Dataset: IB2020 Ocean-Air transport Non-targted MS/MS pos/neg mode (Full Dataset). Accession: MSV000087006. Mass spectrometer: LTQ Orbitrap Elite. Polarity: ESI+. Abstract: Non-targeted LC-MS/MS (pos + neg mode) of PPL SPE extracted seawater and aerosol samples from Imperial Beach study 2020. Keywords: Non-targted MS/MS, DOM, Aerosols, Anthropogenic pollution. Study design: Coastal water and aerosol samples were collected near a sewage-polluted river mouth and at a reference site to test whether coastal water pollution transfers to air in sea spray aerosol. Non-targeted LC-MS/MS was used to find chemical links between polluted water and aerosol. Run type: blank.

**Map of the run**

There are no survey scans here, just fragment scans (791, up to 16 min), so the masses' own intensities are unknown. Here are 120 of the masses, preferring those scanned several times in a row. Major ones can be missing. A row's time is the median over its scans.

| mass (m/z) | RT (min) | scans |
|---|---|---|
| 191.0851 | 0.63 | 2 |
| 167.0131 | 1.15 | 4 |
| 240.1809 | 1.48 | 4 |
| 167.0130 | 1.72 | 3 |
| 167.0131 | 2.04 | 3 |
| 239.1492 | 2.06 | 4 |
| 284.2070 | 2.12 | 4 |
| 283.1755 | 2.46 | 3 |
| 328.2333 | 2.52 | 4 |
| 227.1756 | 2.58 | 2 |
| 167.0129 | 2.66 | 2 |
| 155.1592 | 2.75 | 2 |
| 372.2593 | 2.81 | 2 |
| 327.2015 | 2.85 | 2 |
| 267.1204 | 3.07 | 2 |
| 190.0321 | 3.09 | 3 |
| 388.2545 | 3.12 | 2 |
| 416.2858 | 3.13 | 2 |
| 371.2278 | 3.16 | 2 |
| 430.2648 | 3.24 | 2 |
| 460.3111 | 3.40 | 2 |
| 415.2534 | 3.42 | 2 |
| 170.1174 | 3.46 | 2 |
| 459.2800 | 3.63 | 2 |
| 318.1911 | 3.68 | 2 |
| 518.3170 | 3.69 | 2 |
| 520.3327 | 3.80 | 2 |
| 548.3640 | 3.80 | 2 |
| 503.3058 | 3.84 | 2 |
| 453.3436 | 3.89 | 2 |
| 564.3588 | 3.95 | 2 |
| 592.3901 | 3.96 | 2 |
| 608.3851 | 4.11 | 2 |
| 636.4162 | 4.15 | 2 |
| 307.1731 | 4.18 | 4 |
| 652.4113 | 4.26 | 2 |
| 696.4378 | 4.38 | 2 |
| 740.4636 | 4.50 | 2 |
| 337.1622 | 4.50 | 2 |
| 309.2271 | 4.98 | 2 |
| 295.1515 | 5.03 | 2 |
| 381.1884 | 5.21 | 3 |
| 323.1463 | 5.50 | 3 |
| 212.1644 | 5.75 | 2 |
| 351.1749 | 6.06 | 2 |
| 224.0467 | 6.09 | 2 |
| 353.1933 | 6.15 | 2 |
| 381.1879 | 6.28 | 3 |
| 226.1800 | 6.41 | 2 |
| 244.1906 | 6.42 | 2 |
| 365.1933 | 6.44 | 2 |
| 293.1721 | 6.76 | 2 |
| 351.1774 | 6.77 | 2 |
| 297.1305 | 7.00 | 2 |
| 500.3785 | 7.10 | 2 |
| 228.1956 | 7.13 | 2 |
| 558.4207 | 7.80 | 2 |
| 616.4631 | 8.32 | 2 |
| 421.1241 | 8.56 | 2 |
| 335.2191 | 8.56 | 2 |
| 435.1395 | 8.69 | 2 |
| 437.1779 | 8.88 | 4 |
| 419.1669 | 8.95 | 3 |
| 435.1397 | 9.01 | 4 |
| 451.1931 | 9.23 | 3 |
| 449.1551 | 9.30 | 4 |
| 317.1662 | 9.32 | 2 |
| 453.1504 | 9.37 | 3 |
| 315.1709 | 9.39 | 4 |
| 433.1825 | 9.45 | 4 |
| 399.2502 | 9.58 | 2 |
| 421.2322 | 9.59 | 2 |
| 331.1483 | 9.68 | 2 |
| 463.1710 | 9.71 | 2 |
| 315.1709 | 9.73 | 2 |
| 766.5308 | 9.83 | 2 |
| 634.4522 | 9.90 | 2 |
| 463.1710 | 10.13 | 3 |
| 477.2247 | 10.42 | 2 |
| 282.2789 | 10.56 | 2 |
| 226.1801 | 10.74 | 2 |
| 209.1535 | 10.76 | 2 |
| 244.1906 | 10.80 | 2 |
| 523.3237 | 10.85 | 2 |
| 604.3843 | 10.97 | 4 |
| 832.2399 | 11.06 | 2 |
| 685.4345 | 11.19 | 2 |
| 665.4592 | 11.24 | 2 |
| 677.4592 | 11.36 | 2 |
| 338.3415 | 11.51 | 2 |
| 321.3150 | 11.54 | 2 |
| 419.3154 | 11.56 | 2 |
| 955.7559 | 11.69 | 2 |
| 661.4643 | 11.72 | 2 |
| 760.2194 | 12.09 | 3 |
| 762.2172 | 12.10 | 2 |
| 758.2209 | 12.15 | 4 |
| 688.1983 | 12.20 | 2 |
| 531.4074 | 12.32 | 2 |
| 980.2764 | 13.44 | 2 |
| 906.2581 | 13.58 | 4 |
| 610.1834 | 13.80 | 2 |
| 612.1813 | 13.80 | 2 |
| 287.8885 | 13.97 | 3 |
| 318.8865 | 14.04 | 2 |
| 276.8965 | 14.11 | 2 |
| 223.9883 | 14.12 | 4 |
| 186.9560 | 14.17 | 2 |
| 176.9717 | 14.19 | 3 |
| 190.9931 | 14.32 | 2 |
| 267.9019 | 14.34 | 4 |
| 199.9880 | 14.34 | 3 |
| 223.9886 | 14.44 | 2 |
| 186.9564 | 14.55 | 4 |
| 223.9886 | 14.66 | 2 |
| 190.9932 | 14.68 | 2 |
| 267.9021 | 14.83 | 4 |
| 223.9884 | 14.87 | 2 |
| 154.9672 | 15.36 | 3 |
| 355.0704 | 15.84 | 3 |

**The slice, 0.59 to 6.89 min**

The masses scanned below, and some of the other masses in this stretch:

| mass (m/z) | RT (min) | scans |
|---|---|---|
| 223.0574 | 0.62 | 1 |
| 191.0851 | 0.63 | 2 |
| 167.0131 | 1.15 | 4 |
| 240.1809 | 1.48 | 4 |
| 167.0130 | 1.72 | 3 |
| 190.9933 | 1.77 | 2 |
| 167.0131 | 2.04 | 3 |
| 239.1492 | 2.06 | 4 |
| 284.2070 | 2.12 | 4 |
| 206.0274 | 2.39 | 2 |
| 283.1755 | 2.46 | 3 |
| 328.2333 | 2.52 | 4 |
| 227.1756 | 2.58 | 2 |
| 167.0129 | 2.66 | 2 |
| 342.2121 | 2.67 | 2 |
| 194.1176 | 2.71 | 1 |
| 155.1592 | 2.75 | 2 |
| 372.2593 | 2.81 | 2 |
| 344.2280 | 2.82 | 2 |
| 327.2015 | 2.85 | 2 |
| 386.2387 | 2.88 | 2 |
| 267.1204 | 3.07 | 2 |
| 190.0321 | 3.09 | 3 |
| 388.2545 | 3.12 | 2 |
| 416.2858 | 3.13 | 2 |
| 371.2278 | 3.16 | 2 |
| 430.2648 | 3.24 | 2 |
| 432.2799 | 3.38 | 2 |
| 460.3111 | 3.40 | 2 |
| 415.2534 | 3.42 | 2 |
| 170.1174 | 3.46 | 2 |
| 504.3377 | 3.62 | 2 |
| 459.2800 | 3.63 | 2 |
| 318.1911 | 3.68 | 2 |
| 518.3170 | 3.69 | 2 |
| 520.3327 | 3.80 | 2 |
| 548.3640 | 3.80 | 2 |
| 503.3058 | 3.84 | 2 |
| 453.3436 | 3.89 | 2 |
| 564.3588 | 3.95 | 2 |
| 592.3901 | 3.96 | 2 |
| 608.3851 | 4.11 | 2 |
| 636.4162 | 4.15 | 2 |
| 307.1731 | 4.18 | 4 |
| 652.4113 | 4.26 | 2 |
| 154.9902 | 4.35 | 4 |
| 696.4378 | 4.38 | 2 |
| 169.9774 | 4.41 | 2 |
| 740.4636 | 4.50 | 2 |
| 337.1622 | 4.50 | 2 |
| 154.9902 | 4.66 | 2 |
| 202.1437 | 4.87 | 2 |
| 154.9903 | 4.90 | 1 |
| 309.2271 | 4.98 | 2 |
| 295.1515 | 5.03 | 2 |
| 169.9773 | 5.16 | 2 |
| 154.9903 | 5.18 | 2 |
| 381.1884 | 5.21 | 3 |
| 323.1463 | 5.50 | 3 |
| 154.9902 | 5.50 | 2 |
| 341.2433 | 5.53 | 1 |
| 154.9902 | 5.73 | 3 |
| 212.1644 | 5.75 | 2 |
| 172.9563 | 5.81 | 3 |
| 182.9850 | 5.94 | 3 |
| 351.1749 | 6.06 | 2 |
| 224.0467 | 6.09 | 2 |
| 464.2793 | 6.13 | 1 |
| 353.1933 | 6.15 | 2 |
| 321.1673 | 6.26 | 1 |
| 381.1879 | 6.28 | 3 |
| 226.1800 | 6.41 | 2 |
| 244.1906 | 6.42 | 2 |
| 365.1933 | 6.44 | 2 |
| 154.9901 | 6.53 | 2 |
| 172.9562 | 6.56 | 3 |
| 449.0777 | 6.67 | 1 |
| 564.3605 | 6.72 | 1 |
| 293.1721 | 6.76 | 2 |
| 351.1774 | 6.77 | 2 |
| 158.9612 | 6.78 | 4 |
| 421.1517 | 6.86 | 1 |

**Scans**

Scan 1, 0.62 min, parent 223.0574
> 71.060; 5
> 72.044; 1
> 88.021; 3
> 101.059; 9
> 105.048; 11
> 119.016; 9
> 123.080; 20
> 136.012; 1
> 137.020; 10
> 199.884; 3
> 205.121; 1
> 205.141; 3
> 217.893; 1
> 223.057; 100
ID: Tentative composition C9H12NaO5+. Another ion of the same compound would help confirm this. (p = 0.85).
Assigned peaks: 101.059 C5H9O2+ (C4H3NaO3 lost); 137.020 C5H6NaO3+ (C4H6O2 lost); 223.057 C9H12NaO5+ precursor

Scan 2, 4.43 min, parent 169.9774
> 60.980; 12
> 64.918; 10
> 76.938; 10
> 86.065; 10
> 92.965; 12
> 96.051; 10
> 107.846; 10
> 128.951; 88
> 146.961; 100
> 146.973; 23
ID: Likely inorganic or metal-containing ion. This scan alone may not settle the call. (p = 0.78)

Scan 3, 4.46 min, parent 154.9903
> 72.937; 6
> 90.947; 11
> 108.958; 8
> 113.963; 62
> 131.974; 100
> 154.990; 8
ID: Likely inorganic or metal-containing ion. (p = 0.80)

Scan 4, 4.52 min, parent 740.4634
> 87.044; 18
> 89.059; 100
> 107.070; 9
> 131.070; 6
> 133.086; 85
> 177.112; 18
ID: Likely HO-PEG16-OH, OCCOCCOCCOCCOCCOCCOCCOCCOCCOCCOCCOCCOCCOCCOCCOCCO (C32H66O17, [M+NH4]+). (p = 0.83). Likely class: Organooxygen compounds.
Assigned peaks: 87.044 C4H7O2+; 89.059 C4H9O2+ from *CCOCCO; 107.070 C4H11O3+ from *OCCOCCO; 131.070 C6H11O3+; 133.086 C6H13O3+ from *CCOCCOCCO; 177.112 C8H17O4+ from *CCOCCOCCOCCO
Possible structures for C32H66O17 [M+NH4]+ (probability): HO-PEG16-OH, OCCOCCOCCOCCOCCOCCOCCOCCOCCOCCOCCOCCOCCOCCOCCOCCO, p=0.83; other, p=0.17

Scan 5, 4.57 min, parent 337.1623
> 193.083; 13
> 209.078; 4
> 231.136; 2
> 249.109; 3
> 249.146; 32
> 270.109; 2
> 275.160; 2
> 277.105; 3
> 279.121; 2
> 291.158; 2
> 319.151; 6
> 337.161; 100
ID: Ion C16H26NaO6+, likely [M+Na]+ of C16H26O6; structure open. (p = 0.86).
Assigned peaks: 193.083 C9H14NaO3+ (C7H12O3 lost); 209.078 C9H14NaO4+ (C7H12O2 lost); 231.136 C13H20NaO2+ (C3H6O4 lost); 249.109 C12H18NaO4+ (C4H8O2 lost); 249.146 C13H22NaO3+ (C3H4O3 lost); 275.160 C15H24NaO3+ (CH2O3 lost); 277.105 C13H18NaO5+ (C3H8O lost); 319.151 C16H24NaO5+ (H2O lost); 337.161 C16H26NaO6+ precursor

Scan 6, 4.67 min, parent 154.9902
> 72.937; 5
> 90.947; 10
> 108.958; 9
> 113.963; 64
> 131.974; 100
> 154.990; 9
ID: Likely inorganic or metal-containing ion. (p = 0.80)

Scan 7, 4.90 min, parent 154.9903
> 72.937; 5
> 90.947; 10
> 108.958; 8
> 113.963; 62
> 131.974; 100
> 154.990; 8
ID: Likely inorganic or metal-containing ion. (p = 0.80)

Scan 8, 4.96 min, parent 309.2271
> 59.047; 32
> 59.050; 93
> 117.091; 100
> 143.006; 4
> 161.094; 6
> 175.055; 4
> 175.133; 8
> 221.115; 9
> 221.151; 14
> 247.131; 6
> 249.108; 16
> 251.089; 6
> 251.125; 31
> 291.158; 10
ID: Likely PPG (5), CC(O)COC(C)COC(C)COC(C)COC(C)CO or a close isomer (C15H32O6, [M+H]+). This scan alone may not settle the call. (p = 0.70).
Assigned peaks: 59.050 C3H7O+; 117.091 C6H13O2+ (C9H20O4 lost); 175.133 C9H19O3+ (C6H14O3 lost)
Possible structures for C15H32O6 [M+H]+ (probability): PPG (5), CC(O)COC(C)COC(C)COC(C)COC(C)CO, p=0.38; CC(O)COC(C)COCC(C)OCC(C)OCC(C)O, p=0.08; other, p=0.54

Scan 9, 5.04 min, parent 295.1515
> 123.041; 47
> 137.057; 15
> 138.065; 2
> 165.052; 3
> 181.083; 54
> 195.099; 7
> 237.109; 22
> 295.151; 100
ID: Tentative composition C14H24NaO5+. (p = 0.75).
Assigned peaks: 123.041 C5H8NaO2+ (C9H16O3 lost); 137.057 C6H10NaO2+ (C8H14O3 lost); 165.052 C7H10NaO3+ (C7H14O2 lost); 181.083 C8H14NaO3+ (C6H10O2 lost); 195.099 C9H16NaO3+ (C5H8O2 lost); 237.109 C11H18NaO4+ (C3H6O lost); 295.151 C14H24NaO5+ precursor

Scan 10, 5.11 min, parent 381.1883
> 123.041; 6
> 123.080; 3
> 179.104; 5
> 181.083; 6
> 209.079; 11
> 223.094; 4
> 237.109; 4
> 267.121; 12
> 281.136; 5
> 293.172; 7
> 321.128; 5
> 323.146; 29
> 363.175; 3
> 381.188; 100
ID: Tentative composition C18H30NaO7+. (p = 0.79).
Assigned peaks: 123.041 C5H8NaO2+; 123.080 C8H11O+; 179.104 C9H16NaO2+; 181.083 C8H14NaO3+; 223.094 C10H16NaO4+ (C8H14O3 lost); 237.109 C11H18NaO4+ (C7H12O3 lost); 281.136 C13H22NaO5+ (C5H8O2 lost); 293.172 C15H26NaO4+ (C3H4O3 lost); 323.146 C15H24NaO6+ (C3H6O lost); 381.188 C18H30NaO7+ precursor

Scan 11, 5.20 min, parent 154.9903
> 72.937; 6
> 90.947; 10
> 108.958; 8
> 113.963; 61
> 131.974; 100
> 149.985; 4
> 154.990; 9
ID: Likely inorganic or metal-containing ion. (p = 0.80)

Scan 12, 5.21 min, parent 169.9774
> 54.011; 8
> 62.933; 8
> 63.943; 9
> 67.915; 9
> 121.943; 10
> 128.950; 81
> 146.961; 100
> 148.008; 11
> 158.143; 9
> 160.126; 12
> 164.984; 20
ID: Likely inorganic or metal-containing ion. This scan alone may not settle the call. (p = 0.78)

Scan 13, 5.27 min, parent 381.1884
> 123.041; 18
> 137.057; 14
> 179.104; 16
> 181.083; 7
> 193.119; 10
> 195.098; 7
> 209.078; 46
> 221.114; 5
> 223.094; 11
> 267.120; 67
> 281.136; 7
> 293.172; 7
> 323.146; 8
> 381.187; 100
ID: Ion C18H30NaO7+, likely [M+Na]+ of C18H30O7; structure open. (p = 0.84).
Assigned peaks: 123.041 C5H8NaO2+; 137.057 C6H10NaO2+; 179.104 C9H16NaO2+; 181.083 C8H14NaO3+; 193.119 C10H18NaO2+ (C8H12O5 lost); 195.098 C9H16NaO3+ (C9H14O4 lost); 209.078 C9H14NaO4+ (C9H16O3 lost); 221.114 C11H18NaO3+ (C7H12O4 lost); 223.094 C10H16NaO4+ (C8H14O3 lost); 267.120 C12H20NaO5+ (C6H10O2 lost); 281.136 C13H22NaO5+ (C5H8O2 lost); 293.172 C15H26NaO4+ (C3H4O3 lost); 323.146 C15H24NaO6+ (C3H6O lost); 381.187 C18H30NaO7+ precursor

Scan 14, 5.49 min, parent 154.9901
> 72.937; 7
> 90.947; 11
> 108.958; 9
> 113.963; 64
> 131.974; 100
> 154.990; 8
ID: Likely inorganic or metal-containing ion. (p = 0.80)

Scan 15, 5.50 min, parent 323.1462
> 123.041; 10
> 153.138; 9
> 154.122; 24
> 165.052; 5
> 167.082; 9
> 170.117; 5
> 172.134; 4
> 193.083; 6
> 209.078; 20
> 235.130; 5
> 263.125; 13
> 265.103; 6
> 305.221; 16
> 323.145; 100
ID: Composition C15H24NaO6+; not identified further. This scan alone may not settle the call.

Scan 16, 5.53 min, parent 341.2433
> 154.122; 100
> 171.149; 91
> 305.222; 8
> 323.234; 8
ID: Ion C18H33N2O4+, likely [M+H]+ of C18H32N2O4; structure open. (p = 0.87).
Assigned peaks: 154.122 C9H16NO+ (C9H17NO3 lost); 171.149 C9H19N2O+ (C9H14O3 lost); 305.222 C18H29N2O2+ (2 H2O lost)

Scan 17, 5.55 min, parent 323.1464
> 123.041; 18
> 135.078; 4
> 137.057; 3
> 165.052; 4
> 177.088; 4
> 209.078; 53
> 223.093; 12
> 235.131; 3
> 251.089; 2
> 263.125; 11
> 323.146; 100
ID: Ion C15H24NaO6+, likely [M+Na]+ of C15H24O6; structure open. (p = 0.81).
Assigned peaks: 123.041 C5H8NaO2+; 135.078 C7H12NaO+ (C8H12O5 lost); 137.057 C6H10NaO2+ (C9H14O4 lost); 165.052 C7H10NaO3+ (C8H14O3 lost); 177.088 C9H14NaO2+ (C6H10O4 lost); 209.078 C9H14NaO4+ (C6H10O2 lost); 223.093 C10H16NaO4+ (C5H8O2 lost); 251.089 C11H16NaO5+ (C4H8O lost); 263.125 C13H20NaO4+ (C2H4O2 lost); 323.146 C15H24NaO6+ precursor

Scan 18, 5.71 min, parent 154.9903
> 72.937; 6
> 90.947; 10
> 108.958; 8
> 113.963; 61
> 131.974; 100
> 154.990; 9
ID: Likely inorganic or metal-containing ion. (p = 0.80)

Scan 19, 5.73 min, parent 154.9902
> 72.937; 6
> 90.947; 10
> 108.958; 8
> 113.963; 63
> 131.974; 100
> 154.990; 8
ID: Likely inorganic or metal-containing ion. (p = 0.80)

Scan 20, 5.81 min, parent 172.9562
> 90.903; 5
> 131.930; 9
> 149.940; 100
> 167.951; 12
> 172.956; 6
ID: Likely inorganic or metal-containing ion. (p = 0.65)

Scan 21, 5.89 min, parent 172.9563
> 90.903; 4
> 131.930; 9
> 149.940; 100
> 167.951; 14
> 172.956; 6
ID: Likely inorganic or metal-containing ion. (p = 0.80)

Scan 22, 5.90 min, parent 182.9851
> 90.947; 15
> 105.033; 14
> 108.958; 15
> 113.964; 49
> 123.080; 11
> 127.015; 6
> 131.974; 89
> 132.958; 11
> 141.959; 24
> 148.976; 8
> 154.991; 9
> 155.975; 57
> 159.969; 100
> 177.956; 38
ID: Likely inorganic or metal-containing ion. (p = 0.80)

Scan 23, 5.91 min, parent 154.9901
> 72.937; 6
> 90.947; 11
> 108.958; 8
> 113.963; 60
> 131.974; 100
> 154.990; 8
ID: Likely inorganic or metal-containing ion. (p = 0.80)

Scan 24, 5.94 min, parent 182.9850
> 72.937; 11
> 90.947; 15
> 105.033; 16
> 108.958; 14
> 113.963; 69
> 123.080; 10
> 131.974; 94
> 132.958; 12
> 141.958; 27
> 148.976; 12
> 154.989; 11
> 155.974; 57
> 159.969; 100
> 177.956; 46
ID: Likely inorganic or metal-containing ion. (p = 0.80)

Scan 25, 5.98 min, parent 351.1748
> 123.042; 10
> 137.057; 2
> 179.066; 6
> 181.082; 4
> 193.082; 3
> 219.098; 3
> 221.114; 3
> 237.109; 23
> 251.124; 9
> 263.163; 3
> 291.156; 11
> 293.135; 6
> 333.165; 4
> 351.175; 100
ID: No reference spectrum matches. No formula scored well.

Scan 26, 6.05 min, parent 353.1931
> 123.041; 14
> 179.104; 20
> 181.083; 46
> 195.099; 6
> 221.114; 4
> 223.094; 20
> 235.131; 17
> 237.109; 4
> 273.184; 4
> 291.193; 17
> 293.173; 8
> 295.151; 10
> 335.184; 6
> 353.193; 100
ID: Ion C17H30NaO6+, likely [M+Na]+ of C17H30O6; structure open. (p = 0.86).
Assigned peaks: 123.041 C5H8NaO2+; 179.104 C9H16NaO2+ (C8H14O4 lost); 181.083 C8H14NaO3+ (C9H16O3 lost); 195.099 C9H16NaO3+ (C8H14O3 lost); 221.114 C11H18NaO3+ (C6H12O3 lost); 223.094 C10H16NaO4+ (C7H14O2 lost); 237.109 C11H18NaO4+ (C6H12O2 lost); 291.193 C16H28NaO3+ (CH2O3 lost); 295.151 C14H24NaO5+ (C3H6O lost); 353.193 C17H30NaO6+ precursor

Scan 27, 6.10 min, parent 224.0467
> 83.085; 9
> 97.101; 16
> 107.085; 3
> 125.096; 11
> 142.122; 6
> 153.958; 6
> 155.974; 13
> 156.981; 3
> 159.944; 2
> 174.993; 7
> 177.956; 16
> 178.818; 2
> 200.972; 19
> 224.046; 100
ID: Likely inorganic or metal-containing ion. (p = 0.80)

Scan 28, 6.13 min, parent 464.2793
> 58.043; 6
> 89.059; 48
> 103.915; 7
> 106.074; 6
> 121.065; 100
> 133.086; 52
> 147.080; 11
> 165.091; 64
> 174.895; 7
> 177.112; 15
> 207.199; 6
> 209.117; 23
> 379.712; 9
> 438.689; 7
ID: Tentative composition C29H38NO4+. Another ion of the same compound would help confirm this. (p = 0.76).
Assigned peaks: 121.065 C8H9O+; 147.080 C10H11O+; 165.091 C10H13O2+; 209.117 C12H17O3+

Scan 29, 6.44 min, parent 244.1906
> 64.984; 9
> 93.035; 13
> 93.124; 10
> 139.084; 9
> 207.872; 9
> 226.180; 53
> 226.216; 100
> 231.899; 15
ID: Tentative composition C13H26NO3+.

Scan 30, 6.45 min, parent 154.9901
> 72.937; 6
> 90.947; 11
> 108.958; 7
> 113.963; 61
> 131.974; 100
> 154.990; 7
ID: Likely inorganic or metal-containing ion. (p = 0.80)

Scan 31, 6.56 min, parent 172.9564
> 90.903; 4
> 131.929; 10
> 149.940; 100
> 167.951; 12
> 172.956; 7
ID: Likely inorganic or metal-containing ion. (p = 0.80)

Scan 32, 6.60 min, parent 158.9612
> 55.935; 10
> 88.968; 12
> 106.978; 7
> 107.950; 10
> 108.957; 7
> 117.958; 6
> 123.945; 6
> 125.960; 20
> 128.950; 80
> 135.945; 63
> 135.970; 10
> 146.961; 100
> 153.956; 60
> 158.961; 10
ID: Likely inorganic or metal-containing ion. (p = 0.80)

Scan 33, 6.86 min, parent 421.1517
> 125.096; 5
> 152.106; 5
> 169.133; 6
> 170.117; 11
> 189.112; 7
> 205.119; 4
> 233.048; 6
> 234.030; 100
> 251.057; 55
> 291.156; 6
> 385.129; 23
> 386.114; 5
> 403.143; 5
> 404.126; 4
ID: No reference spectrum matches. Formula candidates: C17H26N4NaO5S+ 0.15. Mass differences fit 2 H2O to 385.129.

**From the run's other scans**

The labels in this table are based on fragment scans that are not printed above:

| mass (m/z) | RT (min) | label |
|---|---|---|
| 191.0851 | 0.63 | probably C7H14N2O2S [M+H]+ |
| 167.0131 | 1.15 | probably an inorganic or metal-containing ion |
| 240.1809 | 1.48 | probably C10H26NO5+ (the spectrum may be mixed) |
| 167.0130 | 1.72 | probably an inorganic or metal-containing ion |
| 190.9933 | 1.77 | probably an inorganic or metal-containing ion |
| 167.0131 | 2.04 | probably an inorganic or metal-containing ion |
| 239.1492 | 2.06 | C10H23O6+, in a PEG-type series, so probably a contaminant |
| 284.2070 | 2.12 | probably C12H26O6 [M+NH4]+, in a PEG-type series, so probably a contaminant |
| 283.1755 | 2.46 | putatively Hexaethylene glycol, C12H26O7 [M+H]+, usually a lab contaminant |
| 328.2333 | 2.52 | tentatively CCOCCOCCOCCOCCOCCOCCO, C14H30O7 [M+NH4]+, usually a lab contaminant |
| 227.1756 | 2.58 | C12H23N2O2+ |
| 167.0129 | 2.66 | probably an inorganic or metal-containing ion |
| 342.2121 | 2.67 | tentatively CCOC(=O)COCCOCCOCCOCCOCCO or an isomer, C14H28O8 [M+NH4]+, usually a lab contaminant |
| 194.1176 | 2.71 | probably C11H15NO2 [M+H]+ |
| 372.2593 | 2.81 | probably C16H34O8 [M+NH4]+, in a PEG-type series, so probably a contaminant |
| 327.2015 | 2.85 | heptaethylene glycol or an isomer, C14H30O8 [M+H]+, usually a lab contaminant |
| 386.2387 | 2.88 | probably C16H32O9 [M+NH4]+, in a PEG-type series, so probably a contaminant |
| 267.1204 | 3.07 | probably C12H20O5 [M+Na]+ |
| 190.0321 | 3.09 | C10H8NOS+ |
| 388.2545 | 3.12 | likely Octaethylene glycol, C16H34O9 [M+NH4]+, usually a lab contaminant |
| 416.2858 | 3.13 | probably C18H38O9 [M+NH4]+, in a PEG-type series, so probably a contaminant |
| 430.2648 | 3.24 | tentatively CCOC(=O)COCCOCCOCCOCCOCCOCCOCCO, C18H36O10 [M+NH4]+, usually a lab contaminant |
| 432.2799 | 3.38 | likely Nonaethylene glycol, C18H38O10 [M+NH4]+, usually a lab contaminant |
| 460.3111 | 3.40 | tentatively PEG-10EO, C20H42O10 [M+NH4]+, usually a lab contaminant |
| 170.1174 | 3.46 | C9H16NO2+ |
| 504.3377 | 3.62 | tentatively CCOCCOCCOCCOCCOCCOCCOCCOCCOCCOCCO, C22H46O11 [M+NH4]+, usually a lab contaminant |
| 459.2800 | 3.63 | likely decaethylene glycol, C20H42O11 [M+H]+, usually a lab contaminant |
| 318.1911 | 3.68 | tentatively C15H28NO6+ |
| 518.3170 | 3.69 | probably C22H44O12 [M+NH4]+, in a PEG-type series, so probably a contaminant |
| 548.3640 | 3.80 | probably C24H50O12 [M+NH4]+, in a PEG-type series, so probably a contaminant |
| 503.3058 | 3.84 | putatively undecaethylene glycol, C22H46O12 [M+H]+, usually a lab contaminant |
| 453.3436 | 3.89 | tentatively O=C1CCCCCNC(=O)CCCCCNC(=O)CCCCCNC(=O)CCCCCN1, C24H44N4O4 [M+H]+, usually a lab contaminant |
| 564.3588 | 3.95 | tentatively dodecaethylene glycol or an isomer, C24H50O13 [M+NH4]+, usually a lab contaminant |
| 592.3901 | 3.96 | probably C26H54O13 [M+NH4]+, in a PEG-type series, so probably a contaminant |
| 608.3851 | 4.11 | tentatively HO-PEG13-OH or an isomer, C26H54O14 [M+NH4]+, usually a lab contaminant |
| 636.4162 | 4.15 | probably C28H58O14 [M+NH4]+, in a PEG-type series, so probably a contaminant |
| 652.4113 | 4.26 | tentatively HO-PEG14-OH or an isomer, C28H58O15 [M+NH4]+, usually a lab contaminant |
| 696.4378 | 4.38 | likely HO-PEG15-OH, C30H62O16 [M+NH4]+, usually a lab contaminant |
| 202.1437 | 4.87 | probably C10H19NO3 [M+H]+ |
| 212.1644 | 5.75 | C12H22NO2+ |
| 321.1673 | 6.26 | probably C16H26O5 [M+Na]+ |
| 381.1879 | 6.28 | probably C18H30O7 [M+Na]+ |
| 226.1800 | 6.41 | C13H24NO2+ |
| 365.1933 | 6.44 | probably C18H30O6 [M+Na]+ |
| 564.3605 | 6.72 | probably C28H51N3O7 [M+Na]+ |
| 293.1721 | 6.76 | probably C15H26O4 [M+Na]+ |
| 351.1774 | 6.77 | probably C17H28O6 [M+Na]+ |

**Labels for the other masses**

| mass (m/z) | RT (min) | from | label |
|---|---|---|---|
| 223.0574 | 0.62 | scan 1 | tentatively C9H12NaO5+ |
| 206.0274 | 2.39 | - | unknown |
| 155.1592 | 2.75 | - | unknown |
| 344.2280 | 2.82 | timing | probably [M+NH4]+ of the molecule that gives 327.2015 (heptaethylene glycol or an isomer), usually a lab contaminant |
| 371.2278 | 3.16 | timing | probably [M+H]+ of the molecule that gives 388.2545 (likely Octaethylene glycol), usually a lab contaminant |
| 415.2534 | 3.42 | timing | probably [M+H]+ of the molecule that gives 432.2799 (likely Nonaethylene glycol), usually a lab contaminant |
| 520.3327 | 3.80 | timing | probably [M+NH4]+ of the molecule that gives 503.3058 (putatively undecaethylene glycol), usually a lab contaminant |
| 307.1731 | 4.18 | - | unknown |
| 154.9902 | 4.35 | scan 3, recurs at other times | probably an inorganic or metal-containing ion (perhaps background, or a peak's tail) |
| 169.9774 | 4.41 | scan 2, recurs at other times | probably an inorganic or metal-containing ion (perhaps background, or a peak's tail) |
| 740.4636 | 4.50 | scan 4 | likely HO-PEG16-OH, C32H66O17 [M+NH4]+, usually a lab contaminant |
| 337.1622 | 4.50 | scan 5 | probably C16H26O6 [M+Na]+ |
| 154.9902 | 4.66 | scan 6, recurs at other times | probably an inorganic or metal-containing ion (perhaps background, or a peak's tail) |
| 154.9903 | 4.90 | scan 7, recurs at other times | probably an inorganic or metal-containing ion (perhaps background, or a peak's tail) |
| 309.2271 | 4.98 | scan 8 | likely PPG (5) or an isomer, C15H32O6 [M+H]+, usually a lab contaminant |
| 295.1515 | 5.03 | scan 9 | tentatively C14H24NaO5+ |
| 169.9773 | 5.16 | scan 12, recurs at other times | probably an inorganic or metal-containing ion (perhaps background, or a peak's tail) |
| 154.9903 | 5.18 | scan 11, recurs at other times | probably an inorganic or metal-containing ion (perhaps background, or a peak's tail) |
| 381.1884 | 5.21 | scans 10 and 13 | probably C18H30O7 [M+Na]+ |
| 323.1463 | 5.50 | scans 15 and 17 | probably C15H24O6 [M+Na]+ |
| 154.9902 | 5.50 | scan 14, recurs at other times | probably an inorganic or metal-containing ion (perhaps background, or a peak's tail) |
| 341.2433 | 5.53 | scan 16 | probably C18H32N2O4 [M+H]+ |
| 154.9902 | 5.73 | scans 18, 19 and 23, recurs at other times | probably an inorganic or metal-containing ion (perhaps background, or a peak's tail) |
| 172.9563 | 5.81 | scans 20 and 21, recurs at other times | probably an inorganic or metal-containing ion (perhaps background, or a peak's tail) |
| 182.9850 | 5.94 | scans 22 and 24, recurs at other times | probably an inorganic or metal-containing ion (perhaps background, or a peak's tail) |
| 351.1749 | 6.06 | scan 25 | unknown |
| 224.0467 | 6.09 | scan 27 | probably an inorganic or metal-containing ion |
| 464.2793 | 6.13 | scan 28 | tentatively C29H38NO4+ |
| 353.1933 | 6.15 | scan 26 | probably C17H30O6 [M+Na]+ |
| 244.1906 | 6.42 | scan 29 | tentatively C13H26NO3+ |
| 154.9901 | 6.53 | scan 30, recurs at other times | probably an inorganic or metal-containing ion (perhaps background, or a peak's tail) |
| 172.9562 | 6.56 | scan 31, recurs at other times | probably an inorganic or metal-containing ion (perhaps background, or a peak's tail) |
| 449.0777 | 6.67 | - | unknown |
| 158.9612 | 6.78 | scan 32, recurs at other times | probably an inorganic or metal-containing ion (perhaps background, or a peak's tail) |
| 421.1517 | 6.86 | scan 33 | unknown |

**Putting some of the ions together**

- At 2.85 min, 2 masses probably come from one molecule, heptaethylene glycol or an isomer (C14H30O8), usually a lab contaminant: 327.2015 [M+H]+ and 344.2280 [M+NH4]+.
- At 3.12 min, 2 masses probably come from one molecule, likely Octaethylene glycol (C16H34O9), usually a lab contaminant: 388.2545 [M+NH4]+ and 371.2278 [M+H]+.
- At 3.38 min, 2 masses probably come from one molecule, likely Nonaethylene glycol (C18H38O10), usually a lab contaminant: 432.2799 [M+NH4]+ and 415.2534 [M+H]+.
- At 3.84 min, 2 masses probably come from one molecule, putatively undecaethylene glycol (C22H46O12), usually a lab contaminant: 503.3058 [M+H]+ and 520.3327 [M+NH4]+.